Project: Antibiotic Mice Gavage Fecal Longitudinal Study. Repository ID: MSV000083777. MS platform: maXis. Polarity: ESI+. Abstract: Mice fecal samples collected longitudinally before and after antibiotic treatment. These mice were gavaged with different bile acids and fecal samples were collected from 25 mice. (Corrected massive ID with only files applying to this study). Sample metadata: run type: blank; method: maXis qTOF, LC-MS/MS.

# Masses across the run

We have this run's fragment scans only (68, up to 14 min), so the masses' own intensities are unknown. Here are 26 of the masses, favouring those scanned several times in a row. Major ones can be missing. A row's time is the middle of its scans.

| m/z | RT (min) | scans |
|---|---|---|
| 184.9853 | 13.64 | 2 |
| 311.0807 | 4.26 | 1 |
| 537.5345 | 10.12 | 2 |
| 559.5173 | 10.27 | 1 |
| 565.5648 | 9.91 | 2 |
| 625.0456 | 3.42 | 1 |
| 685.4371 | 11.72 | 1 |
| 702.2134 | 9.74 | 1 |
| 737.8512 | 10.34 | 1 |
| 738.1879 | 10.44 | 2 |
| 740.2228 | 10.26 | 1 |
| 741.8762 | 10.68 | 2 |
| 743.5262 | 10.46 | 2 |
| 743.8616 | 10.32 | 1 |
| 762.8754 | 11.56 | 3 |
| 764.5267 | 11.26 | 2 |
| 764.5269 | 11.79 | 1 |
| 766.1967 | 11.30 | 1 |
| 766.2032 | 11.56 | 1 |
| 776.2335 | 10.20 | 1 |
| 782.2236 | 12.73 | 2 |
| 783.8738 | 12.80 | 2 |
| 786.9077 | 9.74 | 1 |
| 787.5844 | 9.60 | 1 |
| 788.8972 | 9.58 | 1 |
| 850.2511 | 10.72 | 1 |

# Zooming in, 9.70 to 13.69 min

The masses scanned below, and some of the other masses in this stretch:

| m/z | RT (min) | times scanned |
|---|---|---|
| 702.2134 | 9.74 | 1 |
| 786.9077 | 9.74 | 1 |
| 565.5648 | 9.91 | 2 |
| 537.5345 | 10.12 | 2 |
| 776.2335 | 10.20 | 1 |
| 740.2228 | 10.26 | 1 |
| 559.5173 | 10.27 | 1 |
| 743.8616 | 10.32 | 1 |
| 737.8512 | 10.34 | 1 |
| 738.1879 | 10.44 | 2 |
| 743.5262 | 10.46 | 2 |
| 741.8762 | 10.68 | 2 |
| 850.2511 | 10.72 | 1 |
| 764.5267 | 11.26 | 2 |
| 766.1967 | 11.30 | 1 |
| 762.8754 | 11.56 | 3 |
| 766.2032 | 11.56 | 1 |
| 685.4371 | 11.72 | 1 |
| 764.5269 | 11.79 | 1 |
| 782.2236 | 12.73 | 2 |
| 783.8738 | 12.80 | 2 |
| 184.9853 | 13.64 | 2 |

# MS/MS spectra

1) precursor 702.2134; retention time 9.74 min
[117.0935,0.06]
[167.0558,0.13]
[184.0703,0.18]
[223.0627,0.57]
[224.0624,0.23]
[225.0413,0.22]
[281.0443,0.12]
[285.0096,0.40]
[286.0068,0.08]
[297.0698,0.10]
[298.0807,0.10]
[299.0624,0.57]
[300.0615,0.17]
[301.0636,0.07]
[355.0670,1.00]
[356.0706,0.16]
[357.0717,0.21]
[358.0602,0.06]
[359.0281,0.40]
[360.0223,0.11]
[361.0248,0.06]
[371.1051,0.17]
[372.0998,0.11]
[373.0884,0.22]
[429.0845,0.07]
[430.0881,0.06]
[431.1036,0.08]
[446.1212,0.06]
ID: Reads as siloxane background ion. (p = 0.95)

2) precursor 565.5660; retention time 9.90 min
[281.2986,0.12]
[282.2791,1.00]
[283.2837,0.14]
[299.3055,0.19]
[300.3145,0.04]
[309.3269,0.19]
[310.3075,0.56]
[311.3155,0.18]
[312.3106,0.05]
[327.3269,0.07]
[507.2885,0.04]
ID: Likely N-[2-(hexadecanoylamino)ethyl]octadecanamide, CCCCCCCCCCCCCCCCCC(=O)NCCNC(=O)CCCCCCCCCCCCCCC or a close isomer (C36H72N2O2, [M+H]+). (p = 0.73). Likely class: Fatty Acyls.
Peak assignments:
  m/z 282.2791 C18H36NO+
  m/z 299.3055 C18H39N2O+
  m/z 309.3269 C20H41N2+
  m/z 327.3269 C21H43O2+

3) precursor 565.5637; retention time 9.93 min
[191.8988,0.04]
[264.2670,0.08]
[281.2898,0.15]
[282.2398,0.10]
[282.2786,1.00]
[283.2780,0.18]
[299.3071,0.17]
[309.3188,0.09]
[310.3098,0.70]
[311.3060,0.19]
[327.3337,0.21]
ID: Likely N-[2-(hexadecanoylamino)ethyl]octadecanamide, CCCCCCCCCCCCCCCCCC(=O)NCCNC(=O)CCCCCCCCCCCCCCC or a close isomer (C36H72N2O2, [M+H]+). (p = 0.73). Likely class: Fatty Acyls.
Peak assignments:
  m/z 264.2670 C18H34N+
  m/z 282.2786 C18H36NO+
  m/z 299.3071 C18H39N2O+
  m/z 310.3098 C20H40NO+
  m/z 311.3060 C19H39N2O+

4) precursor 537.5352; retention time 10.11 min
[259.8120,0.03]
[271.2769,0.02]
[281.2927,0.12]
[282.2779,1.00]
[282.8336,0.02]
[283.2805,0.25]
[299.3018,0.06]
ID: Ion C34H69N2O2+, likely [M+H]+ of C34H68N2O2; structure open. This scan alone may not settle the call. (p = 0.93).
Ranked candidates for C34H68N2O2 [M+H]+:
  N-[2-(hexadecanoylamino)ethyl]hexadecanamide, CCCCCCCCCCCCCCCC(=O)NCCNC(=O)CCCCCCCCCCCCCCC (45%)
  not listed (55%)
Peak assignments:
  m/z 282.2779 C18H36NO+

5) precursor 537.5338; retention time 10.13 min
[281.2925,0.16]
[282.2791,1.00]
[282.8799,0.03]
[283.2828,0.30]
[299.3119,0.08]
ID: Ion C34H69N2O2+, likely [M+H]+ of C34H68N2O2; structure open. This scan alone may not settle the call. (p = 0.93).
Ranked candidates for C34H68N2O2 [M+H]+:
  N-[2-(hexadecanoylamino)ethyl]hexadecanamide, CCCCCCCCCCCCCCCC(=O)NCCNC(=O)CCCCCCCCCCCCCCC (45%)
  not listed (55%)
Peak assignments:
  m/z 282.2791 C18H36NO+

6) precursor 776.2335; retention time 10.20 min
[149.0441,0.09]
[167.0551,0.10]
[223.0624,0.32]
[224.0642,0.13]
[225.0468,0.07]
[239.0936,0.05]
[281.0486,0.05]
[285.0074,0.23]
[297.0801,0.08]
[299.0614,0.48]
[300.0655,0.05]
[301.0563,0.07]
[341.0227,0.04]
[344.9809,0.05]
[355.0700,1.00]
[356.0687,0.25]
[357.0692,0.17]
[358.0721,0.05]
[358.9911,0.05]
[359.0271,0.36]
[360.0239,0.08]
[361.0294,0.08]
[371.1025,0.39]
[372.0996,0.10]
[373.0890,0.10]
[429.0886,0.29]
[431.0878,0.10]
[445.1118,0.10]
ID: Reads as siloxane background ion. (p = 0.95)

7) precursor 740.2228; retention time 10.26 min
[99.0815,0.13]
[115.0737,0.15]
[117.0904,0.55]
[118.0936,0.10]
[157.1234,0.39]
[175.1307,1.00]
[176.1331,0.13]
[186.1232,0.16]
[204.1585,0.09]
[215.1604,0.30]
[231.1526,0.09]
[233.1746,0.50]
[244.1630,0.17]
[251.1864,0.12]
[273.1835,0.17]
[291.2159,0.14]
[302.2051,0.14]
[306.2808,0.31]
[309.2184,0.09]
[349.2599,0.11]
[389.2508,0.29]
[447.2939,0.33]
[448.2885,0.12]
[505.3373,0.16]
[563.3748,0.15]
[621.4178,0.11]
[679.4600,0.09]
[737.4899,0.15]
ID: Unknown.

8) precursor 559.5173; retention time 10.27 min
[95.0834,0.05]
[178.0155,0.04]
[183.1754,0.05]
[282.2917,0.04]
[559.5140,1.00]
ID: Ion formula C34H68N2NaO2+; adduct and structure open. Another ion of the same compound would help confirm this.

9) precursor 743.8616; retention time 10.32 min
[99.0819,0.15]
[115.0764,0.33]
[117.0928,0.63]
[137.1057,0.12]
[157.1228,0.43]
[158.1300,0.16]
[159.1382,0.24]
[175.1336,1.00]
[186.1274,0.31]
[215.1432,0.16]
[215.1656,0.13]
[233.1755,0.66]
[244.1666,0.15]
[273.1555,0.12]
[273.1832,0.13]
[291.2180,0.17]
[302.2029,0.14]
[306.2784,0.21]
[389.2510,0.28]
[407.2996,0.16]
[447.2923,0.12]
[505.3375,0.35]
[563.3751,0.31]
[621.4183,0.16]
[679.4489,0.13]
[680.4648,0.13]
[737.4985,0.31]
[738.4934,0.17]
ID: Low-mass fragments fit 159.1382 C9H19O2+, 157.1228 C9H17O2+.

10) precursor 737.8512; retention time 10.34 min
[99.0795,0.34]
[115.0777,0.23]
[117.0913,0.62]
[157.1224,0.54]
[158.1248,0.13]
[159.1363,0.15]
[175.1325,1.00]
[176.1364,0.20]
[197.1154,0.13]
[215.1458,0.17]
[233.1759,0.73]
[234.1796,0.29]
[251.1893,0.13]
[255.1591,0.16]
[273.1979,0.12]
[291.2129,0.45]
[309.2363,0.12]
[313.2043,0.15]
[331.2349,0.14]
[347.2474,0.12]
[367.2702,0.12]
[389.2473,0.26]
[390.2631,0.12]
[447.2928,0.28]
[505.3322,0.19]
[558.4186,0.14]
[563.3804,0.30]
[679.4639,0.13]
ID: Low-mass fragments fit 157.1224 C9H17O2+, 117.0913 C6H13O2+.

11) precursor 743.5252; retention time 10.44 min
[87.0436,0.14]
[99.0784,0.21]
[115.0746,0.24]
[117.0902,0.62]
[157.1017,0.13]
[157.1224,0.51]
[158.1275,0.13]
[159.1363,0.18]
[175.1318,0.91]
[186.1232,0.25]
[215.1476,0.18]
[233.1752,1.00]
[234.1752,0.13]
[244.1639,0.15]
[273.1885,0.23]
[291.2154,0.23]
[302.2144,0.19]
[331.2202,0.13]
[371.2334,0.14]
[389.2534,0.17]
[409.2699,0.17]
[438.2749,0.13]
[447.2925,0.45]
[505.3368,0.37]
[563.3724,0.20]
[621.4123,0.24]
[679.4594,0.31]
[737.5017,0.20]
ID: Low-mass fragments fit 157.1224 C9H17O2+, 157.1017 C12H13+, 87.0436 C4H7O2+.

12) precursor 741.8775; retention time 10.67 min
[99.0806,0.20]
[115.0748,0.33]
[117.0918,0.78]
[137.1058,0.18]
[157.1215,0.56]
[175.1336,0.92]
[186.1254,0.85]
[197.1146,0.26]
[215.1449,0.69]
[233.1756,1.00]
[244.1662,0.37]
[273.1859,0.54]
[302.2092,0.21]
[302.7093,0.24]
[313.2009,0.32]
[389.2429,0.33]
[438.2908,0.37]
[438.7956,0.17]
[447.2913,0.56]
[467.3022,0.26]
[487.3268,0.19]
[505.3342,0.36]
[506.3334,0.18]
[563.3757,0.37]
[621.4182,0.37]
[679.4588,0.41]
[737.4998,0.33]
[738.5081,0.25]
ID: Low-mass fragments fit 117.0918 C6H13O2+, 99.0806 C6H11O+.

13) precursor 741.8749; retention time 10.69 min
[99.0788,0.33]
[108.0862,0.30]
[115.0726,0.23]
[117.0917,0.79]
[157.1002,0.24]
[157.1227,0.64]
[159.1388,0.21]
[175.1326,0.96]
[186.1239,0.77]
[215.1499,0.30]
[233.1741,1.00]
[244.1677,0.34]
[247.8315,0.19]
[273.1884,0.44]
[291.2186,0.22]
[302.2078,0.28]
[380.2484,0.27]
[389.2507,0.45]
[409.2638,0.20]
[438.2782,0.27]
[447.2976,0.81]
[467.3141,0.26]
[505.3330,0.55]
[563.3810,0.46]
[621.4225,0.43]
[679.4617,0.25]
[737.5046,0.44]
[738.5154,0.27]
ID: Low-mass fragments fit 157.1227 C9H17O2+, 157.1002 C12H13+, 117.0917 C6H13O2+.

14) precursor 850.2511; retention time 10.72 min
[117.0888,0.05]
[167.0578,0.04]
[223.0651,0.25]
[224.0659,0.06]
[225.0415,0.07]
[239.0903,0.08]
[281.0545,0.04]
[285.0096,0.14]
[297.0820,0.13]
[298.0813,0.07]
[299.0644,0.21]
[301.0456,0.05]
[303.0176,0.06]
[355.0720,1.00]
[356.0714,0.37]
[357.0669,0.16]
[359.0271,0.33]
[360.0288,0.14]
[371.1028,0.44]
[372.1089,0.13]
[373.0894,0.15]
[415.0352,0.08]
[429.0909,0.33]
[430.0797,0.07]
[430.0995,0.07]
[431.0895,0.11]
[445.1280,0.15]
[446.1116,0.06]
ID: Reads as siloxane background ion. (p = 0.95)

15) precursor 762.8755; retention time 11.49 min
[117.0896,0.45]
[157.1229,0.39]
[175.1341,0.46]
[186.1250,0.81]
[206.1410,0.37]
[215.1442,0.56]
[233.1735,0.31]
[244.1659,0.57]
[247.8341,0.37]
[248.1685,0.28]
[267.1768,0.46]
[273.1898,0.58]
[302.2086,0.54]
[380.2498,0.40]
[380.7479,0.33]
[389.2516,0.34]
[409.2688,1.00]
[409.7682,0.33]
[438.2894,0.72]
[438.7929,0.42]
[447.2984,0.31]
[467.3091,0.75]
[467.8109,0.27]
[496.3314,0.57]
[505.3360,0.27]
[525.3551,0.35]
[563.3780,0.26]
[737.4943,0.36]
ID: Low-mass fragments fit 157.1229 C9H17O2+.

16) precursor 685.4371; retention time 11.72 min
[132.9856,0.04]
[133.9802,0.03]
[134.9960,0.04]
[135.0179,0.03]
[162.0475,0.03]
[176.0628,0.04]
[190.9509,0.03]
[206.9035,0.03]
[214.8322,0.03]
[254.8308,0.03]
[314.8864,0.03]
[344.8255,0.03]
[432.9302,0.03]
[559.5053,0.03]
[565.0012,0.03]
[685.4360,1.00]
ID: Best ion formula, uncertain: C42H63NaO4P+. Another ion of the same compound would help confirm this.

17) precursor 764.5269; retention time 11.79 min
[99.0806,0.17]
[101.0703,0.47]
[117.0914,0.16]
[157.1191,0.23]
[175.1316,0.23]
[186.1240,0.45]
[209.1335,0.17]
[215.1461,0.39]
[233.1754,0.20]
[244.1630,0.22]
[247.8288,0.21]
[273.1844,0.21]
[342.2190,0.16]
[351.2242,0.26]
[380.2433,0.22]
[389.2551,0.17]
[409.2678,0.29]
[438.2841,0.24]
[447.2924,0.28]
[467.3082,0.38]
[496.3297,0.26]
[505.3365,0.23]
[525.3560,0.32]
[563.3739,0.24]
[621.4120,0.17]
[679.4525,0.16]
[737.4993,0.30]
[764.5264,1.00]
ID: Low-mass fragments fit 117.0914 C6H13O2+, 101.0703 C4H9N2O+, 99.0806 C6H11O+.

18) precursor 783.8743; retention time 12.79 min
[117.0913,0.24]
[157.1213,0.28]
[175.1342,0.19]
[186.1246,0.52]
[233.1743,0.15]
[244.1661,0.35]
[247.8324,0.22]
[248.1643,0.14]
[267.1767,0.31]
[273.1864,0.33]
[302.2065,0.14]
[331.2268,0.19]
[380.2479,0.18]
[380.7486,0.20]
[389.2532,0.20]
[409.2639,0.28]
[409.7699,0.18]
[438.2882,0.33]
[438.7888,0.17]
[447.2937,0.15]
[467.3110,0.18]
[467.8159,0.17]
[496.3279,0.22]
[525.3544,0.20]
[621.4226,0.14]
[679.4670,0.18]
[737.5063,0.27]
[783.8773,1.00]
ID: Low-mass fragments fit 117.0913 C6H13O2+.

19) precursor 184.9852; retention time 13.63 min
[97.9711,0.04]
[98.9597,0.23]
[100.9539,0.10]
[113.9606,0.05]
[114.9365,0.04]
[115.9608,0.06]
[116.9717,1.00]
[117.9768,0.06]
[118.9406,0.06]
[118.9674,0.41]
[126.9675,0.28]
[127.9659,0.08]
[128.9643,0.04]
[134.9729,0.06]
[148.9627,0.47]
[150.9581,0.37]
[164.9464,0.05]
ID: Reads as inorganic or metal-containing ion. (p = 0.80)

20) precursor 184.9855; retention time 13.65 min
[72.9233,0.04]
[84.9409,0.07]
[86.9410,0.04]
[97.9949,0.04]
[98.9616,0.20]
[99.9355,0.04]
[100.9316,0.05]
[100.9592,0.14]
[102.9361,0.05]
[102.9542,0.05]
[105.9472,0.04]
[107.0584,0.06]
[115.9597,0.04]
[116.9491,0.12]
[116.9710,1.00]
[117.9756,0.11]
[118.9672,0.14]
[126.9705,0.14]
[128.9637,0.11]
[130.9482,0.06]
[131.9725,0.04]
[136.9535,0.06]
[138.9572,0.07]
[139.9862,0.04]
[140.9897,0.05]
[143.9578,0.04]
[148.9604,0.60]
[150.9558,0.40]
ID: Reads as inorganic or metal-containing ion. (p = 0.80)

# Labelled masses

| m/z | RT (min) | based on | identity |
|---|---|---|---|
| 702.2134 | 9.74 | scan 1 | probably a siloxane background ion |
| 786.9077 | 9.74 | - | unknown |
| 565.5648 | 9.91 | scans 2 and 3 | likely N-[2-(hexadecanoylamino)ethyl]octadecanamide or an isomer, C36H72N2O2 [M+H]+, usually a lab contaminant |
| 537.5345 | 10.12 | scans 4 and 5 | probably C34H68N2O2 [M+H]+ |
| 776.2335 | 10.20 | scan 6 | probably a siloxane background ion |
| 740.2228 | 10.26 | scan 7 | unknown |
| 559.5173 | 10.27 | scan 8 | probably C34H68N2NaO2+ |
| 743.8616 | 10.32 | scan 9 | unknown |
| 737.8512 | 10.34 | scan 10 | unknown |
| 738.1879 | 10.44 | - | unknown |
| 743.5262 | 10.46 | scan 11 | unknown |
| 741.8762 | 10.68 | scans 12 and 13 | unknown |
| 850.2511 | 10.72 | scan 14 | probably a siloxane background ion |
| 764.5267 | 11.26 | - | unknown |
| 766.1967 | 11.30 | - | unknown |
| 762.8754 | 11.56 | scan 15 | unknown |
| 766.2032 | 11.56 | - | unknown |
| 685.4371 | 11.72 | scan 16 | tentatively C42H63NaO4P+ |
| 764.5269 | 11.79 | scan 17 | unknown |
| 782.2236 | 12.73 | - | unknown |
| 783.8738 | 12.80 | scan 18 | unknown |
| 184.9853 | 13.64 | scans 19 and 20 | probably an inorganic or metal-containing ion |